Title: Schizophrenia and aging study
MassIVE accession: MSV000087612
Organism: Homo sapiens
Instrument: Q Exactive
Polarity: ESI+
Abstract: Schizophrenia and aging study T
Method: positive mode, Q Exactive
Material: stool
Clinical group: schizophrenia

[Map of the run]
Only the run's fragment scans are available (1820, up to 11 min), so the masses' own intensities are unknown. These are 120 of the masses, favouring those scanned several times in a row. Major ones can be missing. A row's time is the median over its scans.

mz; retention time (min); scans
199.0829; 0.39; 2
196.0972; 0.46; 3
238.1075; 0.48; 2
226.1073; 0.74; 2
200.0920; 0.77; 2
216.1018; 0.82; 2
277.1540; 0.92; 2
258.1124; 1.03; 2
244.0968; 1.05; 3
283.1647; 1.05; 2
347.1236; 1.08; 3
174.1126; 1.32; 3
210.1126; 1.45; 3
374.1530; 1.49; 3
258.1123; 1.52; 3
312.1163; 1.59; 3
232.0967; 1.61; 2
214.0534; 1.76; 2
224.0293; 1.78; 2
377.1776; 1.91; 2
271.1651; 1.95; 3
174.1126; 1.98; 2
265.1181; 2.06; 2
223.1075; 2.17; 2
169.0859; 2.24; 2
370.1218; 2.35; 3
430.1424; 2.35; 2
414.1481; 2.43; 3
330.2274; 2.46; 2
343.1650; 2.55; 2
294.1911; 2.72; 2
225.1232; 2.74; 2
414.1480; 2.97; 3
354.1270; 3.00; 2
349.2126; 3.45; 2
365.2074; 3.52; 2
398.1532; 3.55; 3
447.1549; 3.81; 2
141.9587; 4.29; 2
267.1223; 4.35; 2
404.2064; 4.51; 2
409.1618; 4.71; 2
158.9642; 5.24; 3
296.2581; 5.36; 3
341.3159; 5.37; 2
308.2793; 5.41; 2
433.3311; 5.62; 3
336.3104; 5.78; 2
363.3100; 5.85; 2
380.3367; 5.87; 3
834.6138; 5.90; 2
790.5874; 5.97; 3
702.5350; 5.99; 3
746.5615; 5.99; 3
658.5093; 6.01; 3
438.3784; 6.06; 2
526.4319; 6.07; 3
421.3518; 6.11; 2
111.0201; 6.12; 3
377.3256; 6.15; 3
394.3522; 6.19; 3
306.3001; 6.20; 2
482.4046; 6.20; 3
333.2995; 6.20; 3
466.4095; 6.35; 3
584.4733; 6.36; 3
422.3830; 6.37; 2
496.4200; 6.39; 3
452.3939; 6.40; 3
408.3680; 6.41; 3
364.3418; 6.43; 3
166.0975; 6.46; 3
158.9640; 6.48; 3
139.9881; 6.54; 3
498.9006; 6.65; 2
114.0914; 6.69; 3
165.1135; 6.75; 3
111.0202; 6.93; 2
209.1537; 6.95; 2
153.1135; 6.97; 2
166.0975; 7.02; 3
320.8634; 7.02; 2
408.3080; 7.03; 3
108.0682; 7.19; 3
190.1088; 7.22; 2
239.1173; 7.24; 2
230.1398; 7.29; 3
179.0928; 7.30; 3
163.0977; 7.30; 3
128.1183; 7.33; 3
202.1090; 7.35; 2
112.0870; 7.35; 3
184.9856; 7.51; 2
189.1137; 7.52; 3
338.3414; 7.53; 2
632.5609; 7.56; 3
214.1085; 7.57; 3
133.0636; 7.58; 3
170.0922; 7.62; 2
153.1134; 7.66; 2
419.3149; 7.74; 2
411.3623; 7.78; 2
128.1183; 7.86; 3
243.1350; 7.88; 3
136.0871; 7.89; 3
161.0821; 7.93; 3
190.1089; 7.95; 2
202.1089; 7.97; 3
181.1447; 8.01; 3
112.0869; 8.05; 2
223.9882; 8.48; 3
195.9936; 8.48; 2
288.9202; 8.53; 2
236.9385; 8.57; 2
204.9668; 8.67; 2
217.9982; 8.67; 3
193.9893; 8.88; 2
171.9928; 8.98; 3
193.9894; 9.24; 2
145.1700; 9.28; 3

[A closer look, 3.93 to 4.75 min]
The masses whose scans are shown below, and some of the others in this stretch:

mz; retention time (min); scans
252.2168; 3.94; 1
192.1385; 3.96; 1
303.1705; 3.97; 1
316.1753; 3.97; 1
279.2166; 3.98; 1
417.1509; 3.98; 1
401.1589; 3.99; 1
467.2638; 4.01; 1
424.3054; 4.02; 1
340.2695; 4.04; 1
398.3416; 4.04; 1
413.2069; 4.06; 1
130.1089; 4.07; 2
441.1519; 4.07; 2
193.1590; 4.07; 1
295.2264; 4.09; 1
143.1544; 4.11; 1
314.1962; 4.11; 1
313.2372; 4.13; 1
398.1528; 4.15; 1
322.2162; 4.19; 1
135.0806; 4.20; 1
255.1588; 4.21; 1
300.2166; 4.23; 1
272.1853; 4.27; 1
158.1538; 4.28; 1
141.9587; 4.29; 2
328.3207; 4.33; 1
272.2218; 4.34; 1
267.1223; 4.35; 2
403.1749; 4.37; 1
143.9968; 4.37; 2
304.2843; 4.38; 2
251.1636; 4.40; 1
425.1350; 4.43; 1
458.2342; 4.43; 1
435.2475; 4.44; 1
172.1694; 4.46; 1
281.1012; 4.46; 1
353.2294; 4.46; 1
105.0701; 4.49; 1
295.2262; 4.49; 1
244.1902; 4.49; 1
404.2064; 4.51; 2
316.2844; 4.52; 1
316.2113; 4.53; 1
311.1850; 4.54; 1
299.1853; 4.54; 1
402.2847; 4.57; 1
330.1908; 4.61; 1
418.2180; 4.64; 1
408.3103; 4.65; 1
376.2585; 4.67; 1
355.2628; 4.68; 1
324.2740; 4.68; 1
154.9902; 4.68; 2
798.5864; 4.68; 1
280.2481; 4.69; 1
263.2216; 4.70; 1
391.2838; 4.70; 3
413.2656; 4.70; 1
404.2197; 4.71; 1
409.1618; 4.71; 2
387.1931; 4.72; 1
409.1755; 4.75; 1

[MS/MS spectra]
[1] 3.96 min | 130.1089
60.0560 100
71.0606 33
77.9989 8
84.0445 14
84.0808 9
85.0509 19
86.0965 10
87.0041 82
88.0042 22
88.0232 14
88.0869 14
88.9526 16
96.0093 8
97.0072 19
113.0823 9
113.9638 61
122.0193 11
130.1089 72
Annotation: C4H12N5+; most likely C4H11N5 as [M+H]+. No structure assigned.

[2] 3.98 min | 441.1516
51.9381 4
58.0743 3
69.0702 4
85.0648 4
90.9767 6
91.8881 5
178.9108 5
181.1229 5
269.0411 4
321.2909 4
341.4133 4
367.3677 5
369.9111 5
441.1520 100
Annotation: Best ion formula, uncertain: C22H26NaO8+. This scan alone may not settle the call.

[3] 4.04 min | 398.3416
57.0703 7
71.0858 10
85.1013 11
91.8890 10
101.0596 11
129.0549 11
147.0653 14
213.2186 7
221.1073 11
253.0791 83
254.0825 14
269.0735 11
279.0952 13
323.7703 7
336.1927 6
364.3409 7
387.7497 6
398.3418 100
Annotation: Best ion formula, uncertain: C27H44NO+. This ion alone may not settle the call. Much of the strong signal is not assigned to this ion.

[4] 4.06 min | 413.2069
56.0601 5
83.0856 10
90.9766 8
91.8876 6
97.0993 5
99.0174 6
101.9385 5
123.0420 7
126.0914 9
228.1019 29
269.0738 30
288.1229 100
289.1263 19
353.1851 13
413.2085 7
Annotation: C23H29N2O5+; most likely C23H28N2O5 as [M+H]+. No structure assigned.
Assigned peaks: 83.0856 C6H11+ | 126.0914 C7H12NO+ | 228.1019 C14H14NO2+ | 288.1229 C16H18NO4+ | 353.1851 C21H25N2O3+ (loss of C2H4O2) | 413.2085 C23H29N2O5+ precursor

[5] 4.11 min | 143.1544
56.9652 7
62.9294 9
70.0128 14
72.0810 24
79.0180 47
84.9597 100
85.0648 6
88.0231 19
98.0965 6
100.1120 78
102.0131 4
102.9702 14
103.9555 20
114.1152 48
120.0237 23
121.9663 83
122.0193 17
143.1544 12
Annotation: C8H19N2+; most likely C8H18N2 as [M+H]+. No structure assigned. Much of the strong signal is not assigned to this ion.

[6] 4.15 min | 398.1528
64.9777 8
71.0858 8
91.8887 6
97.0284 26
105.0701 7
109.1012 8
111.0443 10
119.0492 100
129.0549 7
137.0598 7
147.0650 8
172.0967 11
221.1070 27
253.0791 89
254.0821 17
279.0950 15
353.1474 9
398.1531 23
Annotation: Tentative formulas, best first: C21H24N3O3S+, score 0.85. If right, neutral C21H23N3O3S, [M+H]+. Under C21H24N3O3S+: peaks explained: 279.0950 C17H15N2S+, 253.0791 C15H13N2S+, 221.1070 C15H13N2+, 172.0967 C8H14NO3+, 137.0598 C8H9O2+, 129.0549 C6H9O3+, 119.0492 C8H7O+, 111.0443 C6H7O2+, 109.1012 C8H13+, 105.0701 C8H9+, 97.0284 C5H5O2+, 71.0858 C5H11+.

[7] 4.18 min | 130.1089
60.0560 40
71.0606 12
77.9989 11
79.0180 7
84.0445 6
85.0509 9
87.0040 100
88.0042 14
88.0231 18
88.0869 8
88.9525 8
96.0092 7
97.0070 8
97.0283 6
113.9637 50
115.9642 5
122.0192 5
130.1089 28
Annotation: C4H12N5+; most likely C4H11N5 as [M+H]+. No structure assigned. Much of the strong signal is not assigned to this ion.

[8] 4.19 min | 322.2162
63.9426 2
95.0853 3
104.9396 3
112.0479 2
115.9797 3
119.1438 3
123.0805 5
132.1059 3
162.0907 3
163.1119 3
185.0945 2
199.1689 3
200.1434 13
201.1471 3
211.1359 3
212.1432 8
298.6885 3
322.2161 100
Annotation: Best ion formula, uncertain: C22H28NO+.
Possible structures for C22H27NO [M+H]+ (probability): CN1C(C=Cc2ccccc2)CCCC1CC(O)c1ccccc1: 34% | none of these: 66%
Assigned peaks: 95.0853 C7H11+ | 123.0805 C8H11O+ | 162.0907 C10H12NO+ | 163.1119 C11H15O+ | 200.1434 C14H18N+ | 211.1359 C15H17N+• | 212.1432 C15H18N+ | 322.2161 C22H28NO+ precursor

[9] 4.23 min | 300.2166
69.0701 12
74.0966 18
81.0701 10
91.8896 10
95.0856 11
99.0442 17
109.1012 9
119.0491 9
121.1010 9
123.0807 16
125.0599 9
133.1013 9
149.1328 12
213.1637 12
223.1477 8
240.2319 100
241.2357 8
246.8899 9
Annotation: Best ion formula, uncertain: C16H30NO4+.
Assigned peaks: 69.0701 C5H9+ | 81.0701 C6H9+ | 95.0856 C7H11+ | 99.0442 C5H7O2+ | 109.1012 C8H13+ | 119.0491 C8H7O+ | 121.1010 C9H13+ | 123.0807 C8H11O+ | 125.0599 C7H9O2+ | 133.1013 C10H13+ | 149.1328 C11H17+

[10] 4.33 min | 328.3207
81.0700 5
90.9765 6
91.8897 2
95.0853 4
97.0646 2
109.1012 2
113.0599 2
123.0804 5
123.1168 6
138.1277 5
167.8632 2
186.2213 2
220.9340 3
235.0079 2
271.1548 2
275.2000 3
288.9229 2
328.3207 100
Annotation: Best ion formula, uncertain: C20H42NO2+.
Assigned peaks: 81.0700 C6H9+ | 95.0853 C7H11+ | 97.0646 C6H9O+ | 109.1012 C8H13+ | 113.0599 C6H9O2+ | 123.0804 C8H11O+ | 123.1168 C9H15+ | 138.1277 C9H16N+ | 186.2213 C12H28N+ | 328.3207 C20H42NO2+ precursor

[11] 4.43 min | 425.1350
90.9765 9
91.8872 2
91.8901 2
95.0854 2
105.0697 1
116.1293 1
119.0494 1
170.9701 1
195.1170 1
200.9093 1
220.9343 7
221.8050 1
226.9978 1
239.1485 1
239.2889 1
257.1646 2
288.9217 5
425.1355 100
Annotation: Low-mass fragments fit 105.0697 C8H9+, 95.0854 C7H11+.

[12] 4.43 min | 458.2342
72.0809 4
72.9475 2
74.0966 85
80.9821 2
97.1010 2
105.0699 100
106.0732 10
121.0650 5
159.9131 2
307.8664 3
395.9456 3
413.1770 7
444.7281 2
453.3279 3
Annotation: Low-mass fragments fit 105.0699 C8H9+, 74.0966 C4H12N+.

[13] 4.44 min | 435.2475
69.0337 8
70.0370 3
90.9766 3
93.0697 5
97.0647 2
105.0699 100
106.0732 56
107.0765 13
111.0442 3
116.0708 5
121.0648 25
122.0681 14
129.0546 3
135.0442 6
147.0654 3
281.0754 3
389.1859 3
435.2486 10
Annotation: Low-mass fragments fit 121.0648 C8H9O+, 105.0699 C8H9+, 69.0337 C4H5O+.

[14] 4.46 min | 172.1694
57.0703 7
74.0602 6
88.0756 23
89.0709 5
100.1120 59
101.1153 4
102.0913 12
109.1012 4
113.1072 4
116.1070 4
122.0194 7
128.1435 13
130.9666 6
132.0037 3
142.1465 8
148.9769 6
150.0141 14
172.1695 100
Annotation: C10H22NO+; most likely C10H21NO as [M+H]+. No structure assigned.
Possible structures for C10H21NO [M+H]+ (probability): N,N-Dimethyloctanamide, CCCCCCCC(=O)N(C)C: 8% | N-pentylpentanamide, CCCCCNC(=O)CCCC: 5% | Decanamide, CCCCCCCCCC(N)=O: 5% | none of these: 82%
Assigned peaks: 57.0703 C4H9+ | 74.0602 C3H8NO+ (loss of C7H14) | 88.0756 C4H10NO+ (loss of C6H12) | 100.1120 C6H14N+ (loss of C4H8O) | 102.0913 C5H12NO+ (loss of C5H10) | 109.1012 C8H13+ | 116.1070 C6H14NO+ (loss of C4H8) | 128.1435 C8H18N+ (loss of C2H4O) | 172.1695 C10H22NO+ precursor

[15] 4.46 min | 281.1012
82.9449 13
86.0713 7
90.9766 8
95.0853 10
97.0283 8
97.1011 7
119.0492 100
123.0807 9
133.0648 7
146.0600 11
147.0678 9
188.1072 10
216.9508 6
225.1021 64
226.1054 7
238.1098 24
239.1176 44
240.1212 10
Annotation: Best ion formula, uncertain: C14H17O6+.

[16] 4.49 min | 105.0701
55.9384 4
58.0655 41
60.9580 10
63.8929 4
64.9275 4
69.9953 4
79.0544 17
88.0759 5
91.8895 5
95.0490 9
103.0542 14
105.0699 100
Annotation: Ion formula C8H9+; adduct and structure open. This scan alone may not settle the call.

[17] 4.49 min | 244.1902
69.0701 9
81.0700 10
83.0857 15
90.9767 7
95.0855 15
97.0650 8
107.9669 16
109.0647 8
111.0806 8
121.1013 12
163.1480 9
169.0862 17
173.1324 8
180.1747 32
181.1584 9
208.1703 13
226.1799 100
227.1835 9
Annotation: C13H26NO3+; most likely C13H25NO3 as [M+H]+. No structure assigned.
Possible structures for C13H25NO3 [M+H]+ (probability): 13-amino-13-oxotridecanoic acid, NC(=O)CCCCCCCCCCCC(=O)O (in silico): 21% | none of these: 79%
Assigned peaks: 69.0701 C5H9+ | 81.0700 C6H9+ | 83.0857 C6H11+ | 95.0855 C7H11+ | 97.0650 C6H9O+ | 109.0647 C7H9O+ | 111.0806 C7H11O+ | 121.1013 C9H13+ | 163.1480 C12H19+ | 173.1324 C13H17+ | 180.1747 C12H22N+ (loss of CH2O2 + H2O) | 181.1584 C12H21O+ (loss of CH5NO2) | 208.1703 C13H22NO+ (loss of 2 H2O) | 226.1799 C13H24NO2+ (loss of H2O)

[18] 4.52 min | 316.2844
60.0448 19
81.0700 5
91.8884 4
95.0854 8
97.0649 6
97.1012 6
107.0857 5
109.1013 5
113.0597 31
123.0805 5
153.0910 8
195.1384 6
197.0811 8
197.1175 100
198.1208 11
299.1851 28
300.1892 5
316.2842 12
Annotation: C18H38NO3+; most likely C18H37NO3 as [M+H]+. No structure assigned. Much of the strong signal is not assigned to this ion.

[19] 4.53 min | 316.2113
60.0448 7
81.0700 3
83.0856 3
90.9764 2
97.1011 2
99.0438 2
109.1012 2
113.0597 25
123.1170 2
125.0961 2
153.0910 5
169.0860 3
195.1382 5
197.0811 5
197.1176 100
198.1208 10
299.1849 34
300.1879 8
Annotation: Ion formula C16H30NO5+; adduct and structure open.
Assigned peaks: 113.0597 C6H9O2+ | 153.0910 C9H13O2+ | 195.1382 C12H19O2+ | 197.1176 C11H17O3+ | 299.1849 C16H27O5+ (loss of NH3)

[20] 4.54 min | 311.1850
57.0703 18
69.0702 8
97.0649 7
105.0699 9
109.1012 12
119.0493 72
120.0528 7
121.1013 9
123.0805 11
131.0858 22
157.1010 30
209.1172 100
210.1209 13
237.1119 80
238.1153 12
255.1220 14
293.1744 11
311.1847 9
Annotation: Best ion formula, uncertain: C17H27O5+. This scan alone may not settle the call.
Assigned peaks: 57.0703 C4H9+ | 69.0702 C5H9+ | 97.0649 C6H9O+ | 105.0699 C8H9+ | 109.1012 C8H13+ | 119.0493 C8H7O+ | 121.1013 C9H13+ | 123.0805 C8H11O+ | 131.0858 C10H11+ | 157.1010 C12H13+ | 209.1172 C12H17O3+ | 237.1119 C13H17O4+ (loss of C4H10O) | 255.1220 C13H19O5+ (loss of C4H8) | 293.1744 C17H25O4+ (loss of H2O) | 311.1847 C17H27O5+ precursor

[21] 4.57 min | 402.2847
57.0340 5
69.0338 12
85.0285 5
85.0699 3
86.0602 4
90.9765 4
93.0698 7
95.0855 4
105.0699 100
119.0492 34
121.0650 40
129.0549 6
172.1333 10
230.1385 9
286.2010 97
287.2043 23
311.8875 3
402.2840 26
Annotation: Best ion formula, uncertain: C21H40NO6+.
Assigned peaks: 57.0340 C3H5O+ | 69.0338 C4H5O+ | 85.0285 C4H5O2+ | 93.0698 C7H9+ | 105.0699 C8H9+ | 119.0492 C8H7O+ | 121.0650 C8H9O+ | 129.0549 C6H9O3+ | 172.1333 C9H18NO2+ | 230.1385 C11H20NO4+ | 286.2010 C15H28NO4+ | 402.2840 C21H40NO6+ precursor

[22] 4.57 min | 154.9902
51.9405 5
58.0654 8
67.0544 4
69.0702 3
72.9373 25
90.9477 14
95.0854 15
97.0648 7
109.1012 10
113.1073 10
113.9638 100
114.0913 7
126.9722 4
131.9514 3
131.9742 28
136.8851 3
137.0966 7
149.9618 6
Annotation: Probably not a sample metabolite as such: iron adduct ion, FeC4H7N2O+.

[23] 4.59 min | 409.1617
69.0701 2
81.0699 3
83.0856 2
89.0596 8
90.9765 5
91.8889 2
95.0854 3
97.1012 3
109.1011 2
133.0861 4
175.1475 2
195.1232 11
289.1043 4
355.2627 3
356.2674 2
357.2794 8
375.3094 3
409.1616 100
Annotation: Best ion formula, uncertain: C22H26NaO6+. This scan alone may not settle the call.
Assigned peaks: 69.0701 C5H9+ | 81.0699 C6H9+ | 83.0856 C6H11+ | 95.0854 C7H11+ | 97.1012 C7H13+ | 109.1011 C8H13+ | 175.1475 C13H19+ | 195.1232 C8H19O5+ | 289.1043 C14H18NaO5+ | 409.1616 C22H26NaO6+ precursor

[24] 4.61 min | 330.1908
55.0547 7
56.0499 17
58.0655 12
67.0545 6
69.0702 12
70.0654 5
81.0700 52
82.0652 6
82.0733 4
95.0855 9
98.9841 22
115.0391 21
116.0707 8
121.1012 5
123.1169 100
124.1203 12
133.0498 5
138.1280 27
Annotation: C16H28NO6+; most likely C16H27NO6 as [M+H]+. No structure assigned. Class: Fatty Acyls.
Assigned peaks: 55.0547 C4H7+ | 56.0499 C3H6N+ | 58.0655 C3H8N+ | 67.0545 C5H7+ | 69.0702 C5H9+ | 70.0654 C4H8N+ | 81.0700 C6H9+ | 82.0652 C5H8N+ | 95.0855 C7H11+ | 115.0391 C5H7O3+ | 116.0707 C5H10NO2+ | 121.1012 C9H13+ | 123.1169 C9H15+ | 133.0498 C5H9O4+ | 138.1280 C9H16N+

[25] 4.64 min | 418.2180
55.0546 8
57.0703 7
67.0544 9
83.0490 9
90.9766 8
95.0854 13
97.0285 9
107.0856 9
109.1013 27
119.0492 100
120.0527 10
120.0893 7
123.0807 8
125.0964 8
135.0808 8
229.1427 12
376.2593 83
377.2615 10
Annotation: Low-mass fragments fit 135.0808 C9H11O+, 125.0964 C8H13O+, 123.0807 C8H11O+, 109.1013 C8H13+, 107.0856 C8H11+, 97.0285 C5H5O2+, 95.0854 C7H11+, 83.0490 C5H7O+, 67.0544 C5H7+, 57.0703 C4H9+, 55.0546 C4H7+.

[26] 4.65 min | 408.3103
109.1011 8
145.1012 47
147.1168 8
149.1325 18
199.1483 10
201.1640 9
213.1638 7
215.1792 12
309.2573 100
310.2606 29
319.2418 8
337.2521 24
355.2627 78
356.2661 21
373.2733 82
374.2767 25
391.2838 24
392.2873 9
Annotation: Level 3: C24H38O4 | [M+NH4]+ | 12-Ketolithocholic acid or isomer | CC(CCC(=O)O)C1CCC2C3CCC4CC(O)CCC4(C)C3CC(=O)C12C.
Assigned peaks: 109.1011 C8H13+ | 145.1012 C11H13+ | 147.1168 C11H15+ | 149.1325 C11H17+ | 199.1483 C15H19+ | 201.1640 C15H21+ | 213.1638 C16H21+ | 215.1792 C16H23+ | 309.2573 C23H33+ | 337.2521 C24H33O+ | 355.2627 C24H35O2+ (loss of 2 H2O + NH3) | 373.2733 C24H37O3+ (loss of H2O + NH3) | 391.2838 C24H39O4+ (loss of NH3)

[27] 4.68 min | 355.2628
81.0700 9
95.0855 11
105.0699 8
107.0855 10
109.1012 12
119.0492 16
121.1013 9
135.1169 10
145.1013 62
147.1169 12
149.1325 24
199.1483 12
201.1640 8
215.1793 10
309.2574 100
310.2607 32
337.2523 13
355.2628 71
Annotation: Appears at about the same time as scan 26, and together they fit one molecule, C24H38O4, as [M+NH4]+ there and [M+H-2H2O]+ here. That would make the ion C24H35O2+.
Assigned peaks: 81.0700 C6H9+ | 95.0855 C7H11+ | 105.0699 C8H9+ | 107.0855 C8H11+ | 109.1012 C8H13+ | 119.0492 C8H7O+ | 121.1013 C9H13+ | 135.1169 C10H15+ | 145.1013 C11H13+ | 147.1169 C11H15+ | 149.1325 C11H17+ | 199.1483 C15H19+ | 201.1640 C15H21+ | 215.1793 C16H23+ | 309.2574 C23H33+ (loss of CH2O2) | 337.2523 C24H33O+ (loss of H2O) | 355.2628 C24H35O2+ precursor

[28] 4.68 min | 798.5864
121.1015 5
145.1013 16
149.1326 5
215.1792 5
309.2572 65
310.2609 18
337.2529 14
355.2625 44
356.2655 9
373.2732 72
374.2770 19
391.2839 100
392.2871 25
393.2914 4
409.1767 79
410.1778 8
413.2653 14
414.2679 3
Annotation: Comes out with scan 26, and together they fit one molecule, C24H38O4, as [M+NH4]+ there and [2M+NH4]+ here. Tentatively 12-Ketolithocholic acid, CC(CCC(=O)O)C1CCC2C3CCC4CC(O)CCC4(C)C3CC(=O)C12C (C24H38O4, [2M+NH4]+). This ion alone may not settle the call.
Assigned peaks: 121.1015 C9H13+ | 145.1013 C11H13+ | 149.1326 C11H17+ | 215.1792 C16H23+ | 309.2572 C23H33+ | 337.2529 C24H33O+ | 355.2625 C24H35O2+ | 373.2732 C24H37O3+ | 391.2839 C24H39O4+

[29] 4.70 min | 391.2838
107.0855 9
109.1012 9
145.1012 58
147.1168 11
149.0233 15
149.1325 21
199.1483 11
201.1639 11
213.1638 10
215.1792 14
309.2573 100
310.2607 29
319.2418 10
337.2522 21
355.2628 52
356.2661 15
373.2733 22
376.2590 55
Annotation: Neutral formula C24H38O4 ([M+H]+); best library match 12-Ketolithocholic acid, SMILES CC(CCC(=O)O)C1CCC2C3CCC4CC(O)CCC4(C)C3CC(=O)C12C.
Assigned peaks: 107.0855 C8H11+ | 109.1012 C8H13+ | 145.1012 C11H13+ | 147.1168 C11H15+ | 149.1325 C11H17+ | 199.1483 C15H19+ | 201.1639 C15H21+ | 213.1638 C16H21+ | 215.1792 C16H23+ | 309.2573 C23H33+ | 319.2418 C24H31+ | 337.2522 C24H33O+ (loss of 3 H2O) | 355.2628 C24H35O2+ (loss of 2 H2O) | 373.2733 C24H37O3+ (loss of H2O)

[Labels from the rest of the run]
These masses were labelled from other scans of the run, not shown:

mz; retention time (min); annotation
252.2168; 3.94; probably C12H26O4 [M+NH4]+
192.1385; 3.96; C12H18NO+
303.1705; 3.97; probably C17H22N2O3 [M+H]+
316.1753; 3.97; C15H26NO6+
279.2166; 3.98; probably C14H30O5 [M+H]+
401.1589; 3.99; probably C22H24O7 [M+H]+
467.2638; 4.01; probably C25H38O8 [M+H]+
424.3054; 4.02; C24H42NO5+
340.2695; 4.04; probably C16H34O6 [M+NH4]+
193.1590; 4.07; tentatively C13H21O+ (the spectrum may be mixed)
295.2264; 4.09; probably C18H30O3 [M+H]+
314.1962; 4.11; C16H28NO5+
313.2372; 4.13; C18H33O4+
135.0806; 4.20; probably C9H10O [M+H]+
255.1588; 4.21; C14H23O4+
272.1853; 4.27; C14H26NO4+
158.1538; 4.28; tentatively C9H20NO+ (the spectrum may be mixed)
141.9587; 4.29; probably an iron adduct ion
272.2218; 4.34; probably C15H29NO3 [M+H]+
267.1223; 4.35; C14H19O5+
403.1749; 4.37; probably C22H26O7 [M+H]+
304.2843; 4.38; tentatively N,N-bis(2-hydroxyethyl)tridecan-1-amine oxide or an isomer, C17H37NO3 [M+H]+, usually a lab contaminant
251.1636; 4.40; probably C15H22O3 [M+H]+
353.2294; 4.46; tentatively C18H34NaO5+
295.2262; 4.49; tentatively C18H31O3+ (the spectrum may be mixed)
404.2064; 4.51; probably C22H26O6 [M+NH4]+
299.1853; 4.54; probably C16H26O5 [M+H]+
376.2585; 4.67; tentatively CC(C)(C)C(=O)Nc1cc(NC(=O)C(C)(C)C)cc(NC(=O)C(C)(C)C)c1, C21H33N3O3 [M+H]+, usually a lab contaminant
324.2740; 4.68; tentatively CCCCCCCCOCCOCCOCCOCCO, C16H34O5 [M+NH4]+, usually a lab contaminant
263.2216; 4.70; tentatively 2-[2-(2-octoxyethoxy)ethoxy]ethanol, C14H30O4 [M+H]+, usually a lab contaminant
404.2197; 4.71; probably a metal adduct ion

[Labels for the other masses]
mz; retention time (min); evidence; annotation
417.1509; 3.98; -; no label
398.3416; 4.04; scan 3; tentatively C27H44NO+ (the spectrum may be mixed)
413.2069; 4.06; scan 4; probably C23H28N2O5 [M+H]+
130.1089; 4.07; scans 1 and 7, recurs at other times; probably C4H11N5 [M+H]+ (perhaps background, or a peak's tail)
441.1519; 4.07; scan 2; tentatively C22H26NaO8+
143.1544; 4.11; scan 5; probably C8H18N2 [M+H]+ (the spectrum may be mixed)
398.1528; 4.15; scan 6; no label
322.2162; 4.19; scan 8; tentatively C22H28NO+
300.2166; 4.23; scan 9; tentatively C16H30NO4+
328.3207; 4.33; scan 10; tentatively C20H42NO2+
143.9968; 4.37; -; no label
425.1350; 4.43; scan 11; no label
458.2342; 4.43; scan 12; no label
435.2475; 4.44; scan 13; no label
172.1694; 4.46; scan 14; probably C10H21NO [M+H]+
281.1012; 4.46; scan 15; tentatively C14H17O6+
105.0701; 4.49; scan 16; probably C8H9+
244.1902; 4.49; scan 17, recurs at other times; probably C13H25NO3 [M+H]+ (perhaps background, or a peak's tail)
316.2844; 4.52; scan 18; probably C18H37NO3 [M+H]+ (the spectrum may be mixed)
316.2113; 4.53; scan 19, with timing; probably [M+NH4]+ of the molecule that gives 299.1853 (C16H26O5)
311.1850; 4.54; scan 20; tentatively C17H27O5+
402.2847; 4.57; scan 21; tentatively C21H40NO6+
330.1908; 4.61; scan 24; probably C16H27NO6 [M+H]+
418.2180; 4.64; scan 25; no label
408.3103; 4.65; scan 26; tentatively 12-Ketolithocholic acid or an isomer, C24H38O4 [M+NH4]+
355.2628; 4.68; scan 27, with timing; probably [M+H-2H2O]+ of the molecule that gives 408.3103 (tentatively 12-Ketolithocholic acid or an isomer)
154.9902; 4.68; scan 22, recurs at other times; probably an iron adduct ion (perhaps background, or a peak's tail)
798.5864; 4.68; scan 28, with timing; probably [2M+NH4]+ of the molecule that gives 408.3103 (tentatively 12-Ketolithocholic acid or an isomer)
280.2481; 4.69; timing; probably [M+NH4]+ of the molecule that gives 263.2216 (tentatively 2-[2-(2-octoxyethoxy)ethoxy]ethanol), usually a lab contaminant
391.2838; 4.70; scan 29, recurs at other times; putatively 12-Ketolithocholic acid, C24H38O4 [M+H]+ (perhaps background, or a peak's tail)
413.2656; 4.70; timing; probably [M+Na]+ of the molecule that gives 408.3103 (tentatively 12-Ketolithocholic acid or an isomer)
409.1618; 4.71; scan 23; tentatively C22H26NaO6+
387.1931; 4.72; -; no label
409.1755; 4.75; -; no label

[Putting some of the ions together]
- At 4.54 min, 2 masses probably come from one molecule, C16H26O5: 299.1853 [M+H]+ and 316.2113 [M+NH4]+.
- At 4.65 min, 4 masses probably come from one molecule, tentatively 12-Ketolithocholic acid or an isomer (C24H38O4): 408.3103 [M+NH4]+, 413.2656 [M+Na]+, 355.2628 [M+H-2H2O]+ and 798.5864 [2M+NH4]+.
- At 4.70 min, 2 masses probably come from one molecule, tentatively 2-[2-(2-octoxyethoxy)ethoxy]ethanol (C14H30O4), usually a lab contaminant: 263.2216 [M+H]+ and 280.2481 [M+NH4]+.